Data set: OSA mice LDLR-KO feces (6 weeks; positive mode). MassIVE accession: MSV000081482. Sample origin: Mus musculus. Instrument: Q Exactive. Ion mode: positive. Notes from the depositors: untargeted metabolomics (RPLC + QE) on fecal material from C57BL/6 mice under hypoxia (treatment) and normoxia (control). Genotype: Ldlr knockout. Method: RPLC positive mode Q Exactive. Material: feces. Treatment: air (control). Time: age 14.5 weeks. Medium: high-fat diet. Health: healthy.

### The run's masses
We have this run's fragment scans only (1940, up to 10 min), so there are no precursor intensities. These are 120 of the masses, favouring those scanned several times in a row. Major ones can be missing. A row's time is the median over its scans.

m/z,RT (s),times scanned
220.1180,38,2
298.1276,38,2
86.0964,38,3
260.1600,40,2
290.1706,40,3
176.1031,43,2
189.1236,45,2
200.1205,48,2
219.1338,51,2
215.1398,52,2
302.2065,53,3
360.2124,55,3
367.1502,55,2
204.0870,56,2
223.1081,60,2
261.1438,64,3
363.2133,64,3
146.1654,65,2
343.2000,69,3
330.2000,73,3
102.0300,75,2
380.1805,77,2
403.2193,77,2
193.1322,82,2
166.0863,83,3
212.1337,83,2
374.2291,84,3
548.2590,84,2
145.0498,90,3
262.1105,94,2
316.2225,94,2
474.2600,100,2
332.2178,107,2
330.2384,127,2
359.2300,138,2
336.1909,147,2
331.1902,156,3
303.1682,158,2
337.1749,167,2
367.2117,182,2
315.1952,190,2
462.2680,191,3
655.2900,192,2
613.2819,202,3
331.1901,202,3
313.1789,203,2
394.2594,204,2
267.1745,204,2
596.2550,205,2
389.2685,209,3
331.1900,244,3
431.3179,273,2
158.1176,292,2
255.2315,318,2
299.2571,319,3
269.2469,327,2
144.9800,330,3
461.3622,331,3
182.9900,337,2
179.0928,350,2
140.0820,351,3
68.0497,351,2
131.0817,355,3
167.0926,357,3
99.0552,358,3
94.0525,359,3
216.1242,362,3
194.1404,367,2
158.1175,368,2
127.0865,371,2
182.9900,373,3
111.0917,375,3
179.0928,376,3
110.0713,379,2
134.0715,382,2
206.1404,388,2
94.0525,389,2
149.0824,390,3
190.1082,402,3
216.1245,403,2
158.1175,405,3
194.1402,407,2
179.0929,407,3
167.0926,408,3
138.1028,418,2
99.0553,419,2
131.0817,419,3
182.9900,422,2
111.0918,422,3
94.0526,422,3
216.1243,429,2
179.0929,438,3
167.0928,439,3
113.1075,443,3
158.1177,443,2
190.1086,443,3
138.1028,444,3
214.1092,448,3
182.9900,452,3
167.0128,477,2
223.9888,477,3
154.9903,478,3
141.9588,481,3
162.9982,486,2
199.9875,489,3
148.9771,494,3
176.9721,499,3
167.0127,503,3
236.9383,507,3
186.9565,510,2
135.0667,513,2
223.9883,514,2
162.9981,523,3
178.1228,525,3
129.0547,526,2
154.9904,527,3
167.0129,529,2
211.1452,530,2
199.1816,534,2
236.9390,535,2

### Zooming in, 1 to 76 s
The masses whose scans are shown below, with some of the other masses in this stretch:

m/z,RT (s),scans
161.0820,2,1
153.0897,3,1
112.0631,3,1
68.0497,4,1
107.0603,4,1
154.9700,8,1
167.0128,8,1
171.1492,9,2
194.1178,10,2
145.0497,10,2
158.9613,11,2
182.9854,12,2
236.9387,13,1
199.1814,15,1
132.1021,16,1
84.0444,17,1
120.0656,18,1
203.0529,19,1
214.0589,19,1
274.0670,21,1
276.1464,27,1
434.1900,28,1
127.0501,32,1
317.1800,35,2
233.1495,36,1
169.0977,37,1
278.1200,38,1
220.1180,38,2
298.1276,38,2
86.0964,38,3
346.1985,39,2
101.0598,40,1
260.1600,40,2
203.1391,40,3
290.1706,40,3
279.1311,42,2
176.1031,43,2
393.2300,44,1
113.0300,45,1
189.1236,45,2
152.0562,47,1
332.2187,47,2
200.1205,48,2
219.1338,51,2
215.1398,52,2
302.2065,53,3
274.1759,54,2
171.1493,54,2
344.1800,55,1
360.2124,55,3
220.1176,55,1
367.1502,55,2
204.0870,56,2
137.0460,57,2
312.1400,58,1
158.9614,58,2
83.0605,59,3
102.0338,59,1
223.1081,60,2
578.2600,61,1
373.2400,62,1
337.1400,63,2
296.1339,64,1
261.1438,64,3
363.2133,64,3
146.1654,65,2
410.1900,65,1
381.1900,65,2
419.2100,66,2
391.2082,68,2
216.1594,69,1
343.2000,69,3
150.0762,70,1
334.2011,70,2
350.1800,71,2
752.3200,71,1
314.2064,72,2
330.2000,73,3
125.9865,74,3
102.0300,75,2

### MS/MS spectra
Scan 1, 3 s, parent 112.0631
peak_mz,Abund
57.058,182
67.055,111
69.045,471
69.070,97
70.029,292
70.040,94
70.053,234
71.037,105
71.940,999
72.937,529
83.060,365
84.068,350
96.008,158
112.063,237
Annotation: Neutral losses: CO to 84.068, C2H2O to 70.053. Fragments with one fitting formula: 83.060 C4H7N2+, 70.029 C3H4NO+, 69.045 C3H5N2+, 67.055 C5H7+.

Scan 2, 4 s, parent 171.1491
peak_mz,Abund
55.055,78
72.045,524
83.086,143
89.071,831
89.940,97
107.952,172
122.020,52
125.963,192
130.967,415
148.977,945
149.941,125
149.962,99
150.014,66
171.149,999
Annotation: Best ion formula, uncertain: C9H19N2O+.

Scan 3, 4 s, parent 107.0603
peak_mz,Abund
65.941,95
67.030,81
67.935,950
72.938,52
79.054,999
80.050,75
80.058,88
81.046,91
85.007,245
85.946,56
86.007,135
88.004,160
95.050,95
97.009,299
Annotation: Best ion formula, uncertain: C6H7N2+. Some main peaks are unassigned, so the spectrum may be mixed.

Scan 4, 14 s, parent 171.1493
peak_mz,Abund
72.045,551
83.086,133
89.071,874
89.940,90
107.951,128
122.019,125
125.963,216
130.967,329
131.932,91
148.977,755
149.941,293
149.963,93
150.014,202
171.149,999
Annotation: [M+H]+ of C9H18N2O; a weak lead is 3-Cyclohexyl-1,1-dimethylurea, CN(C)C(=O)NC1CCCCC1 or something close to it.

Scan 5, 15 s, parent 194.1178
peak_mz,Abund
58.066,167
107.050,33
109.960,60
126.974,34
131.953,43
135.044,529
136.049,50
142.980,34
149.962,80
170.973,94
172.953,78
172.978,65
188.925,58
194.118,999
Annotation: Best ion formula, uncertain: C11H16NO2+. Estimated probability 0.66.
Fragment ions:
- 58.066 C3H8N+
- 107.050 C7H7O+
- 135.044 C8H7O2+
- 194.118 C11H16NO2+ precursor
Candidates for C11H16NO2 [M]+, with the chance of each:
- (3-carboxyphenyl)methyl-trimethylazanium, C[N+](C)(C)Cc1cccc(C(=O)O)c1: 0.28
- (4-carboxyphenyl)methyl-trimethylazanium, C[N+](C)(C)Cc1ccc(C(=O)O)cc1: 0.05
- not listed: 0.67

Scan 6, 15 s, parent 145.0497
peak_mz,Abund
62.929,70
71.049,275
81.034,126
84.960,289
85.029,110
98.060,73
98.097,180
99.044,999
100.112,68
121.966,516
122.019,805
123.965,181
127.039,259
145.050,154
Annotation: Ion formula C6H9O4+; adduct and structure open. Some main peaks are unassigned, so the spectrum may be mixed.

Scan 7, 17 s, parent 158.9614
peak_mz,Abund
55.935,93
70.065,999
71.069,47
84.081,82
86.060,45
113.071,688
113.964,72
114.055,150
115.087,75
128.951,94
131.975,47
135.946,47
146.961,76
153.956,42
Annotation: Likely salt cluster ion. This scan alone may not settle the call. Estimated probability 0.95.

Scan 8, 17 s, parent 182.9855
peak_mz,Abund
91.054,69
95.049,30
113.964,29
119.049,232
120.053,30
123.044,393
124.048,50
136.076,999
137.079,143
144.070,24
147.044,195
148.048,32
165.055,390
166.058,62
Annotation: Reads as iron adduct ion (FeC5H7N2O2+). This scan alone may not settle the call. Estimated probability 0.75.

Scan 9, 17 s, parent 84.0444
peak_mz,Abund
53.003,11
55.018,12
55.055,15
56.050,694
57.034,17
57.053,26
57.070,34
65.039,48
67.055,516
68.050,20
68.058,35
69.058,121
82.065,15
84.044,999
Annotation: Best ion formula, uncertain: C4H6NO+. The call may need more than this one scan. Estimated probability 0.83.
Fragment ions:
- 56.050 C3H6N+
- 84.044 C4H6NO+ precursor

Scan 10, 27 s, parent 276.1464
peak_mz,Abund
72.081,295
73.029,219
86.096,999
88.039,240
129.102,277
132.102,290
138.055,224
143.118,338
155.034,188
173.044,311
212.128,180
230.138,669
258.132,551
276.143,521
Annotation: Ion formula C12H22NO6+; adduct and structure open. Estimated probability 0.95.
Fragment ions:
- 72.081 C4H10N+
- 73.029 C3H5O2+
- 86.096 C5H12N+
- 88.039 C3H6NO2+
- 132.102 C6H14NO2+
- 138.055 C7H8NO2+
- 173.044 C7H9O5+
- 212.128 C11H18NO3+
- 230.138 C11H20NO4+
- 258.132 C12H20NO5+
- 276.143 C12H22NO6+ precursor

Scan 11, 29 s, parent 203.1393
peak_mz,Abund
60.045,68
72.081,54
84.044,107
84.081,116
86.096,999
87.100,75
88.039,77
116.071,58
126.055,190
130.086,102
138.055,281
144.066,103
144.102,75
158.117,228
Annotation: C9H19N2O3+; most likely C9H18N2O3 as [M+H]+. No structure assigned. Estimated probability 0.89.
Fragment ions:
- 60.045 C2H6NO+
- 72.081 C4H10N+
- 84.044 C4H6NO+
- 84.081 C5H10N+
- 86.096 C5H12N+
- 88.039 C3H6NO2+
- 116.071 C5H10NO2+
- 126.055 C6H8NO2+
- 130.086 C6H12NO2+
- 144.066 C6H10NO3+
- 144.102 C7H14NO2+
- 158.117 C8H16NO2+

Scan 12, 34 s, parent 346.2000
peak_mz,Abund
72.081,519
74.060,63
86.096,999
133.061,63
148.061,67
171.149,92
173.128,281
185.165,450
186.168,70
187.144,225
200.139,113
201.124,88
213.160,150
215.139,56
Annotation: C15H28N3O6+; most likely C15H27N3O6 as [M+H]+. No structure assigned. Estimated probability 0.94.
Fragment ions:
- 72.081 C4H10N+
- 74.060 C3H8NO+
- 86.096 C5H12N+
- 133.061 C4H9N2O3+
- 148.061 C5H10NO4+
- 171.149 C9H19N2O+
- 173.128 C8H17N2O2+
- 185.165 C10H21N2O+
- 187.144 C9H19N2O2+
- 200.139 C9H18N3O2+
- 201.124 C9H17N2O3+
- 213.160 C11H21N2O2+
- 215.139 C10H19N2O3+
Candidates for C15H27N3O6 [M+H]+, with the chance of each:
- Val-Leu-Asp, CC(C)CC(NC(=O)C(N)C(C)C)C(=O)NC(CC(=O)O)C(=O)O: 0.11
- Val-Ile-Asp, CCC(C)C(NC(=O)C(N)C(C)C)C(=O)NC(CC(=O)O)C(=O)O: 0.05
- Leu-Val-Asp, CC(C)CC(N)C(=O)NC(C(=O)NC(CC(=O)O)C(=O)O)C(C)C: 0.03
- not listed: 0.81

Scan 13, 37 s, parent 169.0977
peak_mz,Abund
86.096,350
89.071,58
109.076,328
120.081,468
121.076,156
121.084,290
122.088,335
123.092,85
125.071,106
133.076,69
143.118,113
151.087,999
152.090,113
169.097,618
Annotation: C8H13N2O2+; most likely C8H12N2O2 as [M+H]+. No structure assigned. Estimated probability 0.92. Likely class: Diazines.
Fragment ions:
- 86.096 C5H12N+
- 89.071 C3H9N2O+
- 109.076 C6H9N2+
- 121.076 C7H9N2+
- 125.071 C6H9N2O+
- 133.076 C8H9N2+
- 151.087 C8H11N2O+
- 169.097 C8H13N2O2+ precursor
Candidates for C8H12N2O2 [M+H]+, with the chance of each:
- 2-[5-(2-hydroxyethyl)pyrazin-2-yl]ethanol, OCCc1cnc(CCO)cn1: 0.11
- not listed: 0.89

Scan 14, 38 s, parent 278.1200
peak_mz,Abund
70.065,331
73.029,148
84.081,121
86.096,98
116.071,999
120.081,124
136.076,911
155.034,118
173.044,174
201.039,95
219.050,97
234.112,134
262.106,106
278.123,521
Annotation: Fragments with one fitting formula: 120.081 C8H10N+, 116.071 C5H10NO2+, 86.096 C5H12N+, 84.081 C5H10N+, 73.029 C3H5O2+, 70.065 C4H8N+.

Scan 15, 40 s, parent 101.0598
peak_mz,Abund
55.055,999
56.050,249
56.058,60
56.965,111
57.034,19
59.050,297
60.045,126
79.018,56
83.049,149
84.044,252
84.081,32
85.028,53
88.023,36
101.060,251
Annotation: Ion formula C5H9O2+; adduct and structure open. May be an in-source fragment. Estimated probability 1.00.
Fragment ions:
- 55.055 C4H7+
- 59.050 C3H7O+
- 83.049 C5H7O+
- 85.028 C4H5O2+
- 101.060 C5H9O2+ precursor

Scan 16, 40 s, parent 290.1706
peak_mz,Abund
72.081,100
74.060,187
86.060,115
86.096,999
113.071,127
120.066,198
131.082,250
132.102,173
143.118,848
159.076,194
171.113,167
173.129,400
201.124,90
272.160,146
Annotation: Level 3: related to the [M+H]+ ion of Ser-Ile, CCC(C)C(NC(=O)C(N)CO)C(=O)O, with +C3H5NO (+71.0371 Da). Likely C12H23N3O5, observed as [M+H]+. Treat the relationship as a lead only.
Fragment ions:
- 72.081 C4H10N+
- 74.060 C3H8NO+
- 86.096 C5H12N+
- 120.066 C4H10NO3+
- 131.082 C5H11N2O2+
- 132.102 C6H14NO2+
- 143.118 C7H15N2O+
- 159.076 C6H11N2O3+
- 171.113 C8H15N2O2+
- 173.129 C8H17N2O2+
- 201.124 C9H17N2O3+
- 272.160 C12H22N3O4+

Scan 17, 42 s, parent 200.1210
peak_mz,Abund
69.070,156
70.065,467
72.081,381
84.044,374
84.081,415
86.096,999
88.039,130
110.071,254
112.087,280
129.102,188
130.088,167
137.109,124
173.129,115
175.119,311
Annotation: Fragments with one fitting formula: 86.096 C5H12N+, 84.081 C5H10N+, 72.081 C4H10N+, 70.065 C4H8N+, 69.070 C5H9+.

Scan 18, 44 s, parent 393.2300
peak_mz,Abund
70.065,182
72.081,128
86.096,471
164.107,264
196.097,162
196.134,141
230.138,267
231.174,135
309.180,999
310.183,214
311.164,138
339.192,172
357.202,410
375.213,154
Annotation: Fragments with one fitting formula: 86.096 C5H12N+, 72.081 C4H10N+, 70.065 C4H8N+.

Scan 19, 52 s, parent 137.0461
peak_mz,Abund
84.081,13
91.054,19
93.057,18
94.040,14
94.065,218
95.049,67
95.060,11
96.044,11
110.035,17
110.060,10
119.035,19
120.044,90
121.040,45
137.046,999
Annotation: C5H5N4O+; most likely C5H4N4O as [M+H]+. No structure assigned.

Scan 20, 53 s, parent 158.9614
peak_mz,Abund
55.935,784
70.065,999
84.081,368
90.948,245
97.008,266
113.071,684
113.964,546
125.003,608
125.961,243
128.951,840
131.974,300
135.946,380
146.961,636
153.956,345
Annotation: Likely salt cluster ion. Estimated probability 0.97.

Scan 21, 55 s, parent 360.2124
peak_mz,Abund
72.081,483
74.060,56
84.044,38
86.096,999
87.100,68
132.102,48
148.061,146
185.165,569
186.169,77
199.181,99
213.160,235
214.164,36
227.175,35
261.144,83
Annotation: [M+H]+ of C16H29N3O6; a weak lead is Leu-Val-Glu, CC(C)CC(N)C(=O)NC(C(=O)NC(CCC(=O)O)C(=O)O)C(C)C or something close to it. Estimated probability 0.51.
Fragment ions:
- 72.081 C4H10N+
- 74.060 C3H8NO+
- 86.096 C5H12N+
- 132.102 C6H14NO2+
- 148.061 C5H10NO4+
- 185.165 C10H21N2O+
- 199.181 C11H23N2O+
- 213.160 C11H21N2O2+
- 261.144 C11H21N2O5+
Candidates for C16H29N3O6 [M+H]+, with the chance of each:
- Leu-Val-Glu, CC(C)CC(N)C(=O)NC(C(=O)NC(CCC(=O)O)C(=O)O)C(C)C: 0.08
- Val-Leu-Glu, CC(C)CC(NC(=O)C(N)C(C)C)C(=O)NC(CCC(=O)O)C(=O)O: 0.06
- not listed: 0.86

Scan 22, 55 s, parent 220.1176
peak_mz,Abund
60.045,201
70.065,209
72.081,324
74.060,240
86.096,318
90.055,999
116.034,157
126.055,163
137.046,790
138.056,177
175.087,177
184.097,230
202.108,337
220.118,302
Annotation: C9H18NO5+; most likely C9H17NO5 as [M+H]+. No structure assigned. Estimated probability 0.99.
Fragment ions:
- 60.045 C2H6NO+
- 70.065 C4H8N+
- 72.081 C4H10N+
- 74.060 C3H8NO+
- 86.096 C5H12N+
- 90.055 C3H8NO2+
- 116.034 C4H6NO3+
- 126.055 C6H8NO2+
- 138.056 C7H8NO2+
- 184.097 C9H14NO3+
- 202.108 C9H16NO4+
- 220.118 C9H18NO5+ precursor
Candidates for C9H17NO5 [M+H]+, with the chance of each:
- pantothenic acid, CC(C)(CO)C(O)C(=O)NCCC(=O)O: 0.36
- 2-[(2,4-dihydroxy-3,3-dimethylbutanoyl)amino]propanoic acid, CC(NC(=O)C(O)C(C)(C)CO)C(=O)O: 0.05
- not listed: 0.59

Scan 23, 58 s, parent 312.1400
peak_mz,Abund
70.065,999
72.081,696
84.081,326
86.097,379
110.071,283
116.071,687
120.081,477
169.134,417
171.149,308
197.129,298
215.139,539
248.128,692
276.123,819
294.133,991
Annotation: [2M+NH4]+ of C5H9NO4, probably glutamic acid, NC(CCC(=O)O)C(=O)O. Estimated probability 0.85. Likely class: Carboxylic acids and derivatives. This ion alone may not settle the call.
Fragment ions:
- 70.065 C4H8N+
- 72.081 C4H10N+
- 84.081 C5H10N+
- 86.097 C5H12N+
- 110.071 C5H8N3+
- 116.071 C5H10NO2+
- 120.081 C8H10N+
- 169.134 C9H17N2O+
- 171.149 C9H19N2O+

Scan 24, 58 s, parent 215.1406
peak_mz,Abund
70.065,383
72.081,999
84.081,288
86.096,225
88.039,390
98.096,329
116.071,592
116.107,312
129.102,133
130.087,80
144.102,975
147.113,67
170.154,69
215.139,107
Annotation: C10H19N2O3+; most likely C10H18N2O3 as [M+H]+. No structure assigned. Estimated probability 0.75. Likely class: Carboxylic acids and derivatives.
Fragment ions:
- 70.065 C4H8N+
- 72.081 C4H10N+
- 84.081 C5H10N+
- 86.096 C5H12N+
- 88.039 C3H6NO2+
- 98.096 C6H12N+
- 116.071 C5H10NO2+
- 116.107 C6H14NO+
- 129.102 C6H13N2O+
- 130.087 C6H12NO2+
- 144.102 C7H14NO2+
- 147.113 C6H15N2O2+
- 215.139 C10H19N2O3+ precursor

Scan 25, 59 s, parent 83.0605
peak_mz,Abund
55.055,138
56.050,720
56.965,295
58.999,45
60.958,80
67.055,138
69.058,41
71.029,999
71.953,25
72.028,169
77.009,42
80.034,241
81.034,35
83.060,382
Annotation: Best ion formula, uncertain: C4H7N2+. This scan alone may not settle the call. Some main peaks are unassigned, so the spectrum may be mixed.

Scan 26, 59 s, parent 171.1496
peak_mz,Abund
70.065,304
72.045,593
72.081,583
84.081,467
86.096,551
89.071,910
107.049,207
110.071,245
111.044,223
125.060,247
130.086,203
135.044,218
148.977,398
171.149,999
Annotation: Best ion formula, uncertain: C9H19N2O+. Estimated probability 0.51.
Fragment ions:
- 70.065 C4H8N+
- 72.045 C3H6NO+
- 72.081 C4H10N+
- 84.081 C5H10N+
- 86.096 C5H12N+
- 89.071 C3H9N2O+
- 171.149 C9H19N2O+ precursor
Candidates for C9H18N2O [M+H]+, with the chance of each:
- 3-Cyclohexyl-1,1-dimethylurea, CN(C)C(=O)NC1CCCCC1: 0.10
- not listed: 0.90

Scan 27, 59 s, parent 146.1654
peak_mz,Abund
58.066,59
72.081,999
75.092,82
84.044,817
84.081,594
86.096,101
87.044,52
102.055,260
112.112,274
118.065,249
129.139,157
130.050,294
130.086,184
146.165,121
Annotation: C7H19N3, seen as [M+H]+; assigned to spermidine, NCCCCNCCCN. Some main peaks are unassigned, so the spectrum may be mixed.

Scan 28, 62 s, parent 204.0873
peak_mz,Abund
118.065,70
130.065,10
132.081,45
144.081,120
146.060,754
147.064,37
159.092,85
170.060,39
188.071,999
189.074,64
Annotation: Best ion formula, uncertain: C8H14NO5+. This scan alone may not settle the call. Some main peaks are unassigned, so the spectrum may be mixed.

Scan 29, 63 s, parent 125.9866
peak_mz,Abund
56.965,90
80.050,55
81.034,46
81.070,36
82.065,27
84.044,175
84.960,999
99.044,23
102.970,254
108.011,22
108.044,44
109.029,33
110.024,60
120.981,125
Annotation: Reads as calcium adduct ion (CaC3H4NO2+). Estimated probability 0.65.

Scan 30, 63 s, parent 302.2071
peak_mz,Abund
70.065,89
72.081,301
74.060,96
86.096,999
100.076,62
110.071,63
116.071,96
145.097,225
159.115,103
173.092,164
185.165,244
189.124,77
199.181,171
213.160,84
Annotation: [M+H]+ of C14H27N3O4; a weak lead is Val-Ala-Ile, CCC(C)C(NC(=O)C(C)NC(=O)C(N)C(C)C)C(=O)O or something close to it. Estimated probability 0.51.
Fragment ions:
- 70.065 C4H8N+
- 72.081 C4H10N+
- 74.060 C3H8NO+
- 86.096 C5H12N+
- 100.076 C5H10NO+
- 110.071 C5H8N3+
- 116.071 C5H10NO2+
- 145.097 C6H13N2O2+
- 173.092 C7H13N2O3+
- 185.165 C10H21N2O+
- 189.124 C8H17N2O3+
- 199.181 C11H23N2O+
- 213.160 C11H21N2O2+

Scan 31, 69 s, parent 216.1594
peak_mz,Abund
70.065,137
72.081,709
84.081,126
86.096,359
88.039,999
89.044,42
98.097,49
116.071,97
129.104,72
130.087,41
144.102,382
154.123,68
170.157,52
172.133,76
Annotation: C11H22NO3+; most likely C11H21NO3 as [M+H]+. No structure assigned. Estimated probability 0.94.
Fragment ions:
- 70.065 C4H8N+
- 72.081 C4H10N+
- 84.081 C5H10N+
- 86.096 C5H12N+
- 88.039 C3H6NO2+
- 98.097 C6H12N+
- 116.071 C5H10NO2+
- 130.087 C6H12NO2+
- 144.102 C7H14NO2+
- 154.123 C9H16NO+
- 172.133 C9H18NO2+
Candidates for C11H21NO3 [M+H]+, with the chance of each:
- CC(=O)CC(C)NC(CC(C)C)C(=O)O: 0.11
- not listed: 0.89

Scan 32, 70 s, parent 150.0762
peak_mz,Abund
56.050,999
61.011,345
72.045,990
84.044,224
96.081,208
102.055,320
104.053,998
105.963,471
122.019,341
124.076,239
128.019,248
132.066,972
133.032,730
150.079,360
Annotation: C5H12NO4+; most likely C5H11NO4 as [M+H]+. No structure assigned. Some main peaks are unassigned, so the spectrum may be mixed.

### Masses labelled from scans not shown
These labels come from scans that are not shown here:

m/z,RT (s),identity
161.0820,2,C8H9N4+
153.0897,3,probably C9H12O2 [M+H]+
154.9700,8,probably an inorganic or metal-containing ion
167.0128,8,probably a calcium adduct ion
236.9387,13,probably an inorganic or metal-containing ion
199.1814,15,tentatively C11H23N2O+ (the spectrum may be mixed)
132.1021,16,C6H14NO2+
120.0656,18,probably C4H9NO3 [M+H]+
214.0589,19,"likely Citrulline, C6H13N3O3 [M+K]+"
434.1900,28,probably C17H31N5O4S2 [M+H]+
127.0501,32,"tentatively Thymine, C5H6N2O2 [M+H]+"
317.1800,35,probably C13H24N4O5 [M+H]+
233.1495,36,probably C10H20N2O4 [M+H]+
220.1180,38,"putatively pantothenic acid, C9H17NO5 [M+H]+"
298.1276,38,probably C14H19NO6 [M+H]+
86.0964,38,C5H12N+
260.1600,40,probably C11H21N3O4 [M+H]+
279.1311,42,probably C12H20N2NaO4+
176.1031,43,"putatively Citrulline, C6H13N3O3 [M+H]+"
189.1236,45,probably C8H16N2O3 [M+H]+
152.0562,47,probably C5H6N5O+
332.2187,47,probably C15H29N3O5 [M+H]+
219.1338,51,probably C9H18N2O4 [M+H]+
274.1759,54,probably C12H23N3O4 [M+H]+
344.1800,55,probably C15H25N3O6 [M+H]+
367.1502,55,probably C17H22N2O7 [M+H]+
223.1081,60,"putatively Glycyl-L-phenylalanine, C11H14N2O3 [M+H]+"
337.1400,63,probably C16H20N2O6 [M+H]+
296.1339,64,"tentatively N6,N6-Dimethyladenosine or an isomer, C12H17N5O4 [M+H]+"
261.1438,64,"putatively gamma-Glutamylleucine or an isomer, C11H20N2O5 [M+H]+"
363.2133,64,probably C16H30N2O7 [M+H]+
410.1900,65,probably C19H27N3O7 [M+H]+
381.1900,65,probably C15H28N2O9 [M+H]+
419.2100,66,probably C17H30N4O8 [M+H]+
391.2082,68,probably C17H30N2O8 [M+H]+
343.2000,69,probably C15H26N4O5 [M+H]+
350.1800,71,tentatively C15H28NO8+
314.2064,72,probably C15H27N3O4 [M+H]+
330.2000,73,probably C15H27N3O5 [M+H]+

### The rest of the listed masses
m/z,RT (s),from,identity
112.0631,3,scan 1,unknown
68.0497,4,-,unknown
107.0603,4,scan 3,tentatively C6H7N2+ (the spectrum may be mixed)
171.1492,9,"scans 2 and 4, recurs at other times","tentatively 3-Cyclohexyl-1,1-dimethylurea or an isomer, C9H18N2O [M+H]+ (perhaps background, or a peak's tail)"
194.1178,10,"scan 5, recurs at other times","tentatively C11H16NO2+ (perhaps background, or a peak's tail)"
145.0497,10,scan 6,probably C6H9O4+ (the spectrum may be mixed)
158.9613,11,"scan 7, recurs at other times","probably a salt cluster ion (perhaps background, or a peak's tail)"
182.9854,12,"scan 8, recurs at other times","probably an iron adduct ion (perhaps background, or a peak's tail)"
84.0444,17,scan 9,tentatively C4H6NO+
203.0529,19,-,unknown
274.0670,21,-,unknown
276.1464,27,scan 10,C12H22NO6+
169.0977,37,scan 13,probably C8H12N2O2 [M+H]+
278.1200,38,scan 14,unknown
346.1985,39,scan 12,probably C15H27N3O6 [M+H]+
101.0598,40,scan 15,C5H9O2+
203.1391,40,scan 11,probably C9H18N2O3 [M+H]+
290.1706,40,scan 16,probably C12H23N3O5 [M+H]+
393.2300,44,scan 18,unknown
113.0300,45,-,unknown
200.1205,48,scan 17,unknown
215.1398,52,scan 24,probably C10H18N2O3 [M+H]+
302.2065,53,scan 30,"tentatively Val-Ala-Ile or an isomer, C14H27N3O4 [M+H]+"
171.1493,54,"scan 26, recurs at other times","tentatively C9H19N2O+ (perhaps background, or a peak's tail)"
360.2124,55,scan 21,"tentatively Leu-Val-Glu or an isomer, C16H29N3O6 [M+H]+"
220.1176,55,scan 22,probably C9H17NO5 [M+H]+
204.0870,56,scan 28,tentatively C8H14NO5+ (the spectrum may be mixed)
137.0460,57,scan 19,probably C5H4N4O [M+H]+
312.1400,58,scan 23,"likely glutamic acid, C5H9NO4 [2M+NH4]+"
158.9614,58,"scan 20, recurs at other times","probably a salt cluster ion (perhaps background, or a peak's tail)"
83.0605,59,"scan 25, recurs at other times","tentatively C4H7N2+ (the spectrum may be mixed) (perhaps background, or a peak's tail)"
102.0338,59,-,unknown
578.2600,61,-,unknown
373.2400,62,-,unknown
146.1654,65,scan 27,"likely spermidine, C7H19N3 [M+H]+ (the spectrum may be mixed)"
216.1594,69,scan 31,probably C11H21NO3 [M+H]+
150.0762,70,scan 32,probably C5H11NO4 [M+H]+ (the spectrum may be mixed)
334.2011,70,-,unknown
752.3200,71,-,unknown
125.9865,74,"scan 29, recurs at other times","probably a calcium adduct ion (perhaps background, or a peak's tail)"
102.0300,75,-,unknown